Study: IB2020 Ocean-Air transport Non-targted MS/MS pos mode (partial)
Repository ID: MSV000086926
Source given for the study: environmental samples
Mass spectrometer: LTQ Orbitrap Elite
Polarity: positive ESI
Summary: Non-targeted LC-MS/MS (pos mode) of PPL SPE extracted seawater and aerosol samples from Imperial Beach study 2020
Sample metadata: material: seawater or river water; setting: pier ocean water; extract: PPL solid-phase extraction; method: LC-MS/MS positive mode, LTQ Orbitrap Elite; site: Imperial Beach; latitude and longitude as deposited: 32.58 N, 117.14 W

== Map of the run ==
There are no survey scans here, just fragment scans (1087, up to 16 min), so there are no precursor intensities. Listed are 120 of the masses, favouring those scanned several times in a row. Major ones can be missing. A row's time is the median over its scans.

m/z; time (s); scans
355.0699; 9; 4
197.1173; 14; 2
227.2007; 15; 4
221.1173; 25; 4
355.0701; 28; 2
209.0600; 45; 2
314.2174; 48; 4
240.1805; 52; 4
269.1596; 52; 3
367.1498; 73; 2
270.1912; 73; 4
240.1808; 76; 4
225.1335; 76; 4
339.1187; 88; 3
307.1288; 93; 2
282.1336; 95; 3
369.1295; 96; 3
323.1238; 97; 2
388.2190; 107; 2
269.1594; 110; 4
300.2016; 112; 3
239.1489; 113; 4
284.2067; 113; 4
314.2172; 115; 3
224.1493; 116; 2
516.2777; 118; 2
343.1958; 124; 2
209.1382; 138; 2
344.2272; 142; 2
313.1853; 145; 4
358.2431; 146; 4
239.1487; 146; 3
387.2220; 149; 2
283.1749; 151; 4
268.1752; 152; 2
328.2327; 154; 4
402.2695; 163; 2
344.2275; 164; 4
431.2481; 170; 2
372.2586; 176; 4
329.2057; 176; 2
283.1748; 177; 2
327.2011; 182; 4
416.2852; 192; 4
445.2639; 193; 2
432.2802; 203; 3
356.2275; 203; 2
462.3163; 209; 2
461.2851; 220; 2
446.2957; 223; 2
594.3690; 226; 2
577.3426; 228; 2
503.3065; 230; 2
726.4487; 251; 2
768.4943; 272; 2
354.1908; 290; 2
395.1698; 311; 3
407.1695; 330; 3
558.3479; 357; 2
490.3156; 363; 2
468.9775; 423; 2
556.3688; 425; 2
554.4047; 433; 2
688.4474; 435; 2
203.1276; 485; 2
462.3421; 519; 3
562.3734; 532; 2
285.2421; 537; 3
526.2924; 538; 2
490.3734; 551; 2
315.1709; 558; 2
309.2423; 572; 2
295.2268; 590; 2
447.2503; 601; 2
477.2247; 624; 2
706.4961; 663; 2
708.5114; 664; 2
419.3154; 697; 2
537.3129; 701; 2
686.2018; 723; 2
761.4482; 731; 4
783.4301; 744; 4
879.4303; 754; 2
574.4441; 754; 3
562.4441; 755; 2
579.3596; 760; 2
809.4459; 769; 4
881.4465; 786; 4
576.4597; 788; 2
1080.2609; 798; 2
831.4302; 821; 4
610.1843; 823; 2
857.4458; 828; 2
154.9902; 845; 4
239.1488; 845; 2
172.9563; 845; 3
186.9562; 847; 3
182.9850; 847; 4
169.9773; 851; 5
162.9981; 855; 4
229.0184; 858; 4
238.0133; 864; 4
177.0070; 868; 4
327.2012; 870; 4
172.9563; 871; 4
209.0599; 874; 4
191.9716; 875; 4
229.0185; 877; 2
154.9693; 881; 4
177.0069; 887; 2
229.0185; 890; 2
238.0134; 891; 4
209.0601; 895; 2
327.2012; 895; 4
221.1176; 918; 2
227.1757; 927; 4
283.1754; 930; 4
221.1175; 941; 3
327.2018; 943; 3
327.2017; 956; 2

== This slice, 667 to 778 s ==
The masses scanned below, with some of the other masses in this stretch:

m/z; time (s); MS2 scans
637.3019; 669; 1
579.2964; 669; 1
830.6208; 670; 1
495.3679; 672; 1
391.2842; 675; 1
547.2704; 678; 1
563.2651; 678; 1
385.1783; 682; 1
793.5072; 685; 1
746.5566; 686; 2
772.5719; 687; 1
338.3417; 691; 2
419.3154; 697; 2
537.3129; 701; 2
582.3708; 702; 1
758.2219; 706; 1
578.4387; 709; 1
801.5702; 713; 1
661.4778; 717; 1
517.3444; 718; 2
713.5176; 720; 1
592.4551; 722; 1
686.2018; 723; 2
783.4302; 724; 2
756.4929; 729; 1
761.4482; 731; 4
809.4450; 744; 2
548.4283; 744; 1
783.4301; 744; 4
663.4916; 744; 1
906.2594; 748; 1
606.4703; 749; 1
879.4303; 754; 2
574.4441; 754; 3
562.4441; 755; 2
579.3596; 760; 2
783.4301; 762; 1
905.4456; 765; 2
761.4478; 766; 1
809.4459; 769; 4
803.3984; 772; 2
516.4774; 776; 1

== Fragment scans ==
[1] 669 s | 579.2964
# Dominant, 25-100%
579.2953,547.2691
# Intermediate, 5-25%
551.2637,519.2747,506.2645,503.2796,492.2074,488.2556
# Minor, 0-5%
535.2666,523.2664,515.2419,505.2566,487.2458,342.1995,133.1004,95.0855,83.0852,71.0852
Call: Best ion formula, uncertain: C35H39N4O4+. (p = 0.70).
Possible structures for C35H38N4O4 [M+H]+ (probability): C=Cc1c2[nH]c(c1C)C=C1NC(=C3c4[nH]c(c(C)c4C(=O)C3C(=O)OC)C=c3[nH]c(c(C)c3CC)=C2)C(CCC=O)C1C 0.18 | C=Cc1c2[nH]c(c1C)C=C1NC(=C3c4[nH]c(c(C)c4C(=O)C3C(=O)OC)C=c3[nH]c(c(C=O)c3CC)=C2)C(CCC)C1C 0.13 | C=Cc1c(C)c2cc3nc(cc4nc(cc5[nH]c(cc1[nH]2)c(C)c5CC)C(C)=C4CCC(=O)OC)C(CCC(=O)O)=C3C 0.05 | CCc1c(C)c2cc3[nH]c(cc4nc(c5c6nc(cc1[nH]2)C(C)=C6CC5)C(CCC(=O)OC)C4C)c(C)c3C=CC(=O)O 0.03 | something else 0.61
Fragment ions: m/z 71.0852 C5H11+ | m/z 488.2556 C34H34NO2+ loss of CH5N3O2 | m/z 505.2566 C32H33N4O2+ loss of C3H6O2 | m/z 506.2645 C32H34N4O2+• | m/z 547.2691 C34H35N4O3+ loss of CH4O | m/z 551.2637 C33H35N4O4+ loss of C2H4 | m/z 579.2953 precursor

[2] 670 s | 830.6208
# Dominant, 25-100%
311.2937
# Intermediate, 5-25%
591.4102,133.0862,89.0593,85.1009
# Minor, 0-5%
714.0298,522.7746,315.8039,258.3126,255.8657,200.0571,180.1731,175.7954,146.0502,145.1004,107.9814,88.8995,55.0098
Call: [M+NH4]+ of C42H84O14; a weak lead is CCCCCCCCCCCCCCCCCC(=O)OCCOCCOCCOCCOCCOCCOCCOCCOCCOCCOCCOCCO or something close to it. (p = 0.69). Class: Fatty Acyls.
Fragment ions: m/z 85.1009 C6H13+ | m/z 89.0593 C4H9O2+ | m/z 133.0862 C6H13O3+ | m/z 311.2937 C20H39O2+

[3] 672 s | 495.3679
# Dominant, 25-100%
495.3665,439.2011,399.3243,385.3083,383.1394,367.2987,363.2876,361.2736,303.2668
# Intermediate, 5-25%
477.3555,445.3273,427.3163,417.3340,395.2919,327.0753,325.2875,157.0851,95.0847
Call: Ion C29H51O6+, likely [M+H]+ of C29H50O6; structure open. (p = 0.92).
Fragment ions: m/z 95.0847 C7H11+ | m/z 157.0851 C8H13O3+ | m/z 303.2668 C21H35O+ | m/z 363.2876 C23H39O3+ | m/z 367.2987 C26H39O+ | m/z 385.3083 C26H41O2+ | m/z 395.2919 C27H39O2+ | m/z 399.3243 C27H43O2+ | m/z 417.3340 C27H45O3+ loss of C2H6O3 | m/z 477.3555 C29H49O5+ loss of H2O | m/z 495.3665 precursor

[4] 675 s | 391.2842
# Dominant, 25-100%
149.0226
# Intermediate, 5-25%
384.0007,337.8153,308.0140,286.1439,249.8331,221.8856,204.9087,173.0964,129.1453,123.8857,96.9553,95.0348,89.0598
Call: Ion C24H39O4+, likely [M+H]+ of C24H38O4; structure open. (p = 0.88).
Possible structures for C24H38O4 [M+H]+ (probability): Dioctyl Phthalate, CCCCCCCCOC(=O)c1ccccc1C(=O)OCCCCCCCC 0.06 | Diisooctyl phthalate, CC(C)CCCCCOC(=O)c1ccccc1C(=O)OCCCCCC(C)C 0.05 | Di-n-2-propylpentylphthalate, CCCC(CCC)COC(=O)c1ccccc1C(=O)OCC(CCC)CCC 0.05 | 2-O-octan-3-yl 1-O-octyl benzene-1,2-dicarboxylate, CCCCCCCCOC(=O)c1ccccc1C(=O)OC(CC)CCCCC 0.03 | something else 0.81
Fragment ions: m/z 149.0226 C8H5O3+ | m/z 173.0964 C12H13O+

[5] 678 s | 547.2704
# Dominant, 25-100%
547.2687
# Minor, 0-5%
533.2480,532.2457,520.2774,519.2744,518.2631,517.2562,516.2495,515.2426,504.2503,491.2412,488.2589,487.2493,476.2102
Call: Best ion formula, uncertain: C34H35N4O3+. (p = 0.54).
Possible structures for C34H34N4O3 [M+H]+ (probability): C=CC1=C(C)C2=NC1=CC1=NC(=CC3=C(C)C4=C(O)C5(OC)C(=O)CCC6C(=C5C4=N3)NC(=C2)C6C)C(CC)=C1C 0.45 | something else 0.55
Fragment ions: m/z 476.2102 C34H26N3+ | m/z 491.2412 C31H31N4O2+ loss of C3H4O | m/z 515.2426 C33H31N4O2+ loss of CH4O | m/z 516.2495 C33H32N4O2+• | m/z 517.2562 C33H33N4O2+ loss of CH2O | m/z 519.2744 C33H35N4O2+ loss of CO | m/z 532.2457 C33H32N4O3+• | m/z 547.2687 precursor

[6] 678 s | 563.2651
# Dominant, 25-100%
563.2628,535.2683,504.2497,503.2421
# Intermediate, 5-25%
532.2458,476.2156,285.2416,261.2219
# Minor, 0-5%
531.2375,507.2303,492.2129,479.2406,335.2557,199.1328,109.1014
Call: Best ion formula, uncertain: C34H35N4O4+. (p = 0.80). Class: Tetrapyrroles and derivatives. A better scan would help confirm this.
Possible structures for C34H34N4O4 [M+H]+ (probability): C=CC1=C(C)c2cc3[nH]c(cc4nc(cc5[nH]c(cc1n2)c(C)c5CCC(=O)O)C(CCOC=O)=C4C)c(C)c3C=C 0.15 | something else 0.85
Fragment ions: m/z 503.2421 C32H31N4O2+ loss of C2H4O2 | m/z 531.2375 C33H31N4O3+ loss of CH4O | m/z 535.2683 C33H35N4O3+ loss of CO | m/z 563.2628 precursor

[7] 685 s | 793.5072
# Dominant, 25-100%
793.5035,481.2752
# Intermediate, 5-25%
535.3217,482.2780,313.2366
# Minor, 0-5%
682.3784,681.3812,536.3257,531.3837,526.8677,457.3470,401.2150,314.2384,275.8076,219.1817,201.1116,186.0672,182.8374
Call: Best ion formula, uncertain: C42H74NaO12+. (p = 0.58).
Possible structures for C42H74O12 [M+Na]+ (probability): CCCCC(CC)COC(=O)CCCCC(=O)OCC(C)COC(=O)CCCCC(=O)OCC(C)COC(=O)CCCCC(=O)OCC(CC)CCCC (in silico) 0.11 | something else 0.89
Fragment ions: m/z 201.1116 C10H17O4+ | m/z 313.2366 C18H33O4+ | m/z 401.2150 C20H33O8+ | m/z 457.3470 C24H50NaO6+ | m/z 481.2752 C24H42NaO8+ | m/z 531.3837 C27H56NaO8+ | m/z 535.3217 C28H48NaO8+ | m/z 681.3812 C34H58NaO12+ | m/z 793.5035 precursor

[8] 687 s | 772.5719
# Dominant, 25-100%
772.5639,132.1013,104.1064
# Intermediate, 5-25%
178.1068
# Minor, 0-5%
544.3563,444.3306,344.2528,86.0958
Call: DGCC 36:6, C46H77NO8, [M+H]+ (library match). Sum composition; the individual chains are not resolved.
Fragment ions: m/z 104.1064 C5H14NO+ | m/z 132.1013 C6H14NO2+ | m/z 178.1068 C7H16NO4+ | m/z 772.5639 precursor

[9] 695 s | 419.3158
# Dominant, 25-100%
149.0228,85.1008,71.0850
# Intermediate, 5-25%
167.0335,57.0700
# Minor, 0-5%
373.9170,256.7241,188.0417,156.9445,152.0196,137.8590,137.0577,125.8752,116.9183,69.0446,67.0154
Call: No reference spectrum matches. Tentative formulas, best first: C26H43O4+, score 0.87. If right, neutral C26H42O4, [M+H]+. Under C26H43O4+: assigned ions: 167.0335 C8H7O4+, 149.0228 C8H5O3+, 85.1008 C6H13+, 71.0850 C5H11+, 57.0700 C4H9+.

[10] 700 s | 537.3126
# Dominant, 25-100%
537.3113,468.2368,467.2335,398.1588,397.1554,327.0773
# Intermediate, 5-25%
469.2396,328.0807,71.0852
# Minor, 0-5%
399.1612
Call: [M+H]+ of C33H45O4P; a weak lead is tris[4-(2-methylbutan-2-yl)phenyl] phosphate, CCC(C)(C)c1ccc(OP(=O)(Oc2ccc(C(C)(C)CC)cc2)Oc2ccc(C(C)(C)CC)cc2)cc1 or something close to it. (p = 0.50).
Possible structures for C33H45O4P [M+H]+ (probability): tris[4-(2-methylbutan-2-yl)phenyl] phosphate, CCC(C)(C)c1ccc(OP(=O)(Oc2ccc(C(C)(C)CC)cc2)Oc2ccc(C(C)(C)CC)cc2)cc1 0.42 | tris[2-(2-methylbutan-2-yl)phenyl] phosphate, CCC(C)(C)c1ccccc1OP(=O)(Oc1ccccc1C(C)(C)CC)Oc1ccccc1C(C)(C)CC 0.10 | something else 0.48
Fragment ions: m/z 71.0852 C5H11+ | m/z 327.0773 C18H16O4P+ | m/z 397.1554 C23H26O4P+ | m/z 467.2335 C28H36O4P+ loss of C5H10 | m/z 537.3113 precursor

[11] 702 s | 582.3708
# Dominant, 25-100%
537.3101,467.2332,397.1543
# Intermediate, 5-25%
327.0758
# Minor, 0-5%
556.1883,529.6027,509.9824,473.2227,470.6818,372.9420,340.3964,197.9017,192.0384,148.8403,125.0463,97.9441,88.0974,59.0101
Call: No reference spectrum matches. Tentative formulas, best first: C35H53NO4P+, score 0.16. Precursor loses C2H7N to 537.3101.

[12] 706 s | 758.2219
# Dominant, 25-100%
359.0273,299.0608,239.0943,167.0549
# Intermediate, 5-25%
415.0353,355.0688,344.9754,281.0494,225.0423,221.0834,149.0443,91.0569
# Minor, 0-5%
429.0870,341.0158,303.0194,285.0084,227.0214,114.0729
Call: Likely siloxane background ion. (p = 0.95)

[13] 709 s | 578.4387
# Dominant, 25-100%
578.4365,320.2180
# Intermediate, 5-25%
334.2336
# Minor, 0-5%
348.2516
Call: Best ion formula, uncertain: C32H61NNaO6+. (p = 0.68).
Fragment ions: m/z 320.2180 C17H31NNaO3+ | m/z 334.2336 C18H33NNaO3+ | m/z 578.4365 precursor

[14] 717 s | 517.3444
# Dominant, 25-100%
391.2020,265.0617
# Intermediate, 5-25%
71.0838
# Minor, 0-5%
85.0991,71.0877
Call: Best ion formula, uncertain: C31H50O4P+. (p = 0.88). Class: Organic phosphoric acids and derivatives.
Fragment ions: m/z 265.0617 C13H14O4P+ | m/z 391.2020 C22H32O4P+

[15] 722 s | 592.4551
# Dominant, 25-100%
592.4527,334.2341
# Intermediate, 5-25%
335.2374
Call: Ion C33H63NNaO6+, likely [M+Na]+ of C33H63NO6; structure open. (p = 0.90).
Possible structures for C33H63NO6 [M+Na]+ (probability): CC(C)CCCCCCCCCCC(CC(=O)NCC(=O)O)OC(=O)CC(O)CCCCCCCCCC(C)C (in silico) 0.12 | COC(=O)CNC(=O)CC(CCCCCCCCCC(C)C)OC(=O)CC(O)CCCCCCCCCC(C)C (in silico) 0.05 | something else 0.83
Fragment ions: m/z 334.2341 C18H33NNaO3+ | m/z 592.4527 precursor

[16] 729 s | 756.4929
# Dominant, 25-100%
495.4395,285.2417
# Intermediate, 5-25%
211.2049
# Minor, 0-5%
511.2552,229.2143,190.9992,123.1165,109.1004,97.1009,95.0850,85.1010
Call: [M+NH4]+ of SQDG 14:0_14:0, C37H70O12S (rule-based lipid annotation). Branching and the place of the chain on the backbone are not determined.
Fragment ions: m/z 95.0850 C7H11+ | m/z 211.2049 C14H27O+ | m/z 285.2417 C17H33O3+ | m/z 495.4395 C31H59O4+

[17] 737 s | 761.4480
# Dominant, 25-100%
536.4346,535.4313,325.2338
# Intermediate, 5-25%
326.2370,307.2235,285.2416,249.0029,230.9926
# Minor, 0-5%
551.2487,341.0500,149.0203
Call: Appears at about the same time as scan 16, and the two masses fit one molecule, C37H70O12S, as [M+NH4]+ there and [M+Na]+ here. A weak lead: SQDG 28:0, C37H70O12S, [M+Na]+. (p = 0.69).
Fragment ions: m/z 230.9926 C6H8NaO6S+ | m/z 285.2416 C17H33O3+ | m/z 307.2235 C17H32NaO3+ | m/z 325.2338 C17H34NaO4+ | m/z 535.4313 C31H60NaO5+

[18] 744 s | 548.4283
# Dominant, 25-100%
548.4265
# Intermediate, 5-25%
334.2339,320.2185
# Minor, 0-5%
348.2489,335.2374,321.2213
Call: Ion C31H59NNaO5+, likely [M+Na]+ of C31H59NO5; structure open. (p = 0.86). Class: Carboxylic acids and derivatives.
Possible structures for C31H59NO5 [M+Na]+ (probability): 2-(8-tridecanoyloxyhexadecanoylamino)acetic acid, CCCCCCCCCCCCC(=O)OC(CCCCCCCC)CCCCCCC(=O)NCC(=O)O 0.08 | 2-(8-tetradecanoyloxypentadecanoylamino)acetic acid, CCCCCCCCCCCCCC(=O)OC(CCCCCCC)CCCCCCC(=O)NCC(=O)O 0.04 | CCCCCCCCCCCCCC(CC(=O)NCC(=O)O)OC(=O)CCCCCCCCCCCC (in silico) 0.04 | something else 0.84
Fragment ions: m/z 320.2185 C17H31NNaO3+ | m/z 334.2339 C18H33NNaO3+ | m/z 348.2489 C19H35NNaO3+ | m/z 548.4265 precursor

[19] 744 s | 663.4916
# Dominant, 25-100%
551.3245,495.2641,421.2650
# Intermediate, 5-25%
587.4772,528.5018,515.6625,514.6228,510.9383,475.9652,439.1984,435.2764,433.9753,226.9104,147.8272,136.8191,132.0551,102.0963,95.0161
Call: Best ion formula, uncertain: C36H68N2NaO7+.

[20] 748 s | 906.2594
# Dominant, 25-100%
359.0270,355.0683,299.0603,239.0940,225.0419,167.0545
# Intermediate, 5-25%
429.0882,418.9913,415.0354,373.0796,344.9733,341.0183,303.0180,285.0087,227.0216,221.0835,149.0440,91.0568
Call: Likely siloxane background ion. (p = 0.95)

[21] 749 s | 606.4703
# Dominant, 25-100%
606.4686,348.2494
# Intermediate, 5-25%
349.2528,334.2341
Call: Best ion formula, uncertain: C34H65NNaO6+. (p = 0.66).
Fragment ions: m/z 334.2341 C18H33NNaO3+ | m/z 348.2494 C19H35NNaO3+ | m/z 606.4686 precursor

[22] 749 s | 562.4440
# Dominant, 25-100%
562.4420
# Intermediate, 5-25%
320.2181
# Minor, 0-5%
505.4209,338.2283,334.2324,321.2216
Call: Ion C32H61NNaO5+, likely [M+Na]+ of C32H61NO5; structure open. (p = 0.99). Class: Carboxylic acids and derivatives.
Fragment ions: m/z 320.2181 C17H31NNaO3+ | m/z 338.2283 C17H33NNaO4+ | m/z 505.4209 C30H58NaO4+ loss of C2H3NO | m/z 562.4420 precursor

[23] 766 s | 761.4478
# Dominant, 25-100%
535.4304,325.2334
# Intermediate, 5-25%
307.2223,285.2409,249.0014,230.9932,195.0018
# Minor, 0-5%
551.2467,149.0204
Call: A weak lead: SQDG 28:0, C37H70O12S, [M+Na]+. (p = 0.66).
Fragment ions: m/z 230.9932 C6H8NaO6S+ | m/z 285.2409 C17H33O3+ | m/z 307.2223 C17H32NaO3+ | m/z 325.2334 C17H34NaO4+ | m/z 535.4304 C31H60NaO5+

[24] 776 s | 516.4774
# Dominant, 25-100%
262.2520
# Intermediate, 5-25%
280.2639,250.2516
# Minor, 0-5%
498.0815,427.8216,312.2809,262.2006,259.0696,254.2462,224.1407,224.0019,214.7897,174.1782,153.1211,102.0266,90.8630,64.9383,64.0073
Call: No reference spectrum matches. Tentative formulas, best first: C34H62NO2+, score 0.74. If right, neutral C34H61NO2, [M+H]+. Under C34H62NO2+: assigned ions: 262.2520 C18H32N+, 250.2516 C17H32N+.

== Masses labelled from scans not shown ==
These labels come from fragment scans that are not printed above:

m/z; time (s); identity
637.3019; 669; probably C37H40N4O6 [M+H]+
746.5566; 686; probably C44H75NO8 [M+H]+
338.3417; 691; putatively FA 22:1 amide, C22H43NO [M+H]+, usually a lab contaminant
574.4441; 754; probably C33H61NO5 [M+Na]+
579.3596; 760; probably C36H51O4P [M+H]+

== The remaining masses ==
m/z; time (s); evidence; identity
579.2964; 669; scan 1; tentatively C35H39N4O4+
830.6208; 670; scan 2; tentatively CCCCCCCCCCCCCCCCCC(=O)OCCOCCOCCOCCOCCOCCOCCOCCOCCOCCOCCOCCO or an isomer, C42H84O14 [M+NH4]+, usually a lab contaminant
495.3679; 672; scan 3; probably C29H50O6 [M+H]+
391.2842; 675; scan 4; probably C24H38O4 [M+H]+
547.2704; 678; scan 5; tentatively C34H35N4O3+
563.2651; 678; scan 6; tentatively C34H35N4O4+
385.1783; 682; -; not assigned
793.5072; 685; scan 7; tentatively C42H74NaO12+
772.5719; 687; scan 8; putatively DGCC 36:6, C46H77NO8 [M+H]+
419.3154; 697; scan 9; not assigned
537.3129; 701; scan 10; tentatively tris[4-(2-methylbutan-2-yl)phenyl] phosphate or an isomer, C33H45O4P [M+H]+, usually a lab contaminant
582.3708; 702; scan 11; not assigned
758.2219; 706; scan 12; probably a siloxane background ion
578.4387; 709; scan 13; tentatively C32H61NNaO6+
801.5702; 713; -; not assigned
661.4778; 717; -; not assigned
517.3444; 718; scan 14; tentatively C31H50O4P+
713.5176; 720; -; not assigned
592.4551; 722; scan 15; probably C33H63NO6 [M+Na]+
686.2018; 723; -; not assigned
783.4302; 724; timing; probably [M+2Na-H]+ of the molecule that gives 756.4929 (SQDG 14:0_14:0)
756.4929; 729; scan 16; SQDG 14:0_14:0, C37H70O12S [M+NH4]+
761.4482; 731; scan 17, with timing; probably [M+Na]+ of the molecule that gives 756.4929 (SQDG 14:0_14:0)
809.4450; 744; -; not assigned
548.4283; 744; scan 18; probably C31H59NO5 [M+Na]+
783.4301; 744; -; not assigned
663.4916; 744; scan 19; tentatively C36H68N2NaO7+
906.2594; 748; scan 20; probably a siloxane background ion
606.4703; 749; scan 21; tentatively C34H65NNaO6+
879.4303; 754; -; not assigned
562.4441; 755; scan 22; probably C32H61NO5 [M+Na]+
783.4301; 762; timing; probably [M+2Na-H]+ of the molecule that gives 761.4478 (tentatively SQDG 28:0)
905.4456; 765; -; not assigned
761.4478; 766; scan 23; tentatively SQDG 28:0, C37H70O12S [M+Na]+
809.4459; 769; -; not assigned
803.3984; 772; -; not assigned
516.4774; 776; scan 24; not assigned

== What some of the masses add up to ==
- At 729 s, 3 masses probably come from one molecule, SQDG 14:0_14:0 (C37H70O12S): 756.4929 [M+NH4]+, 761.4482 [M+Na]+ and 783.4302 [M+2Na-H]+.
- At 766 s, 2 masses probably come from one molecule, tentatively SQDG 28:0 (C37H70O12S): 761.4478 [M+Na]+ and 783.4301 [M+2Na-H]+.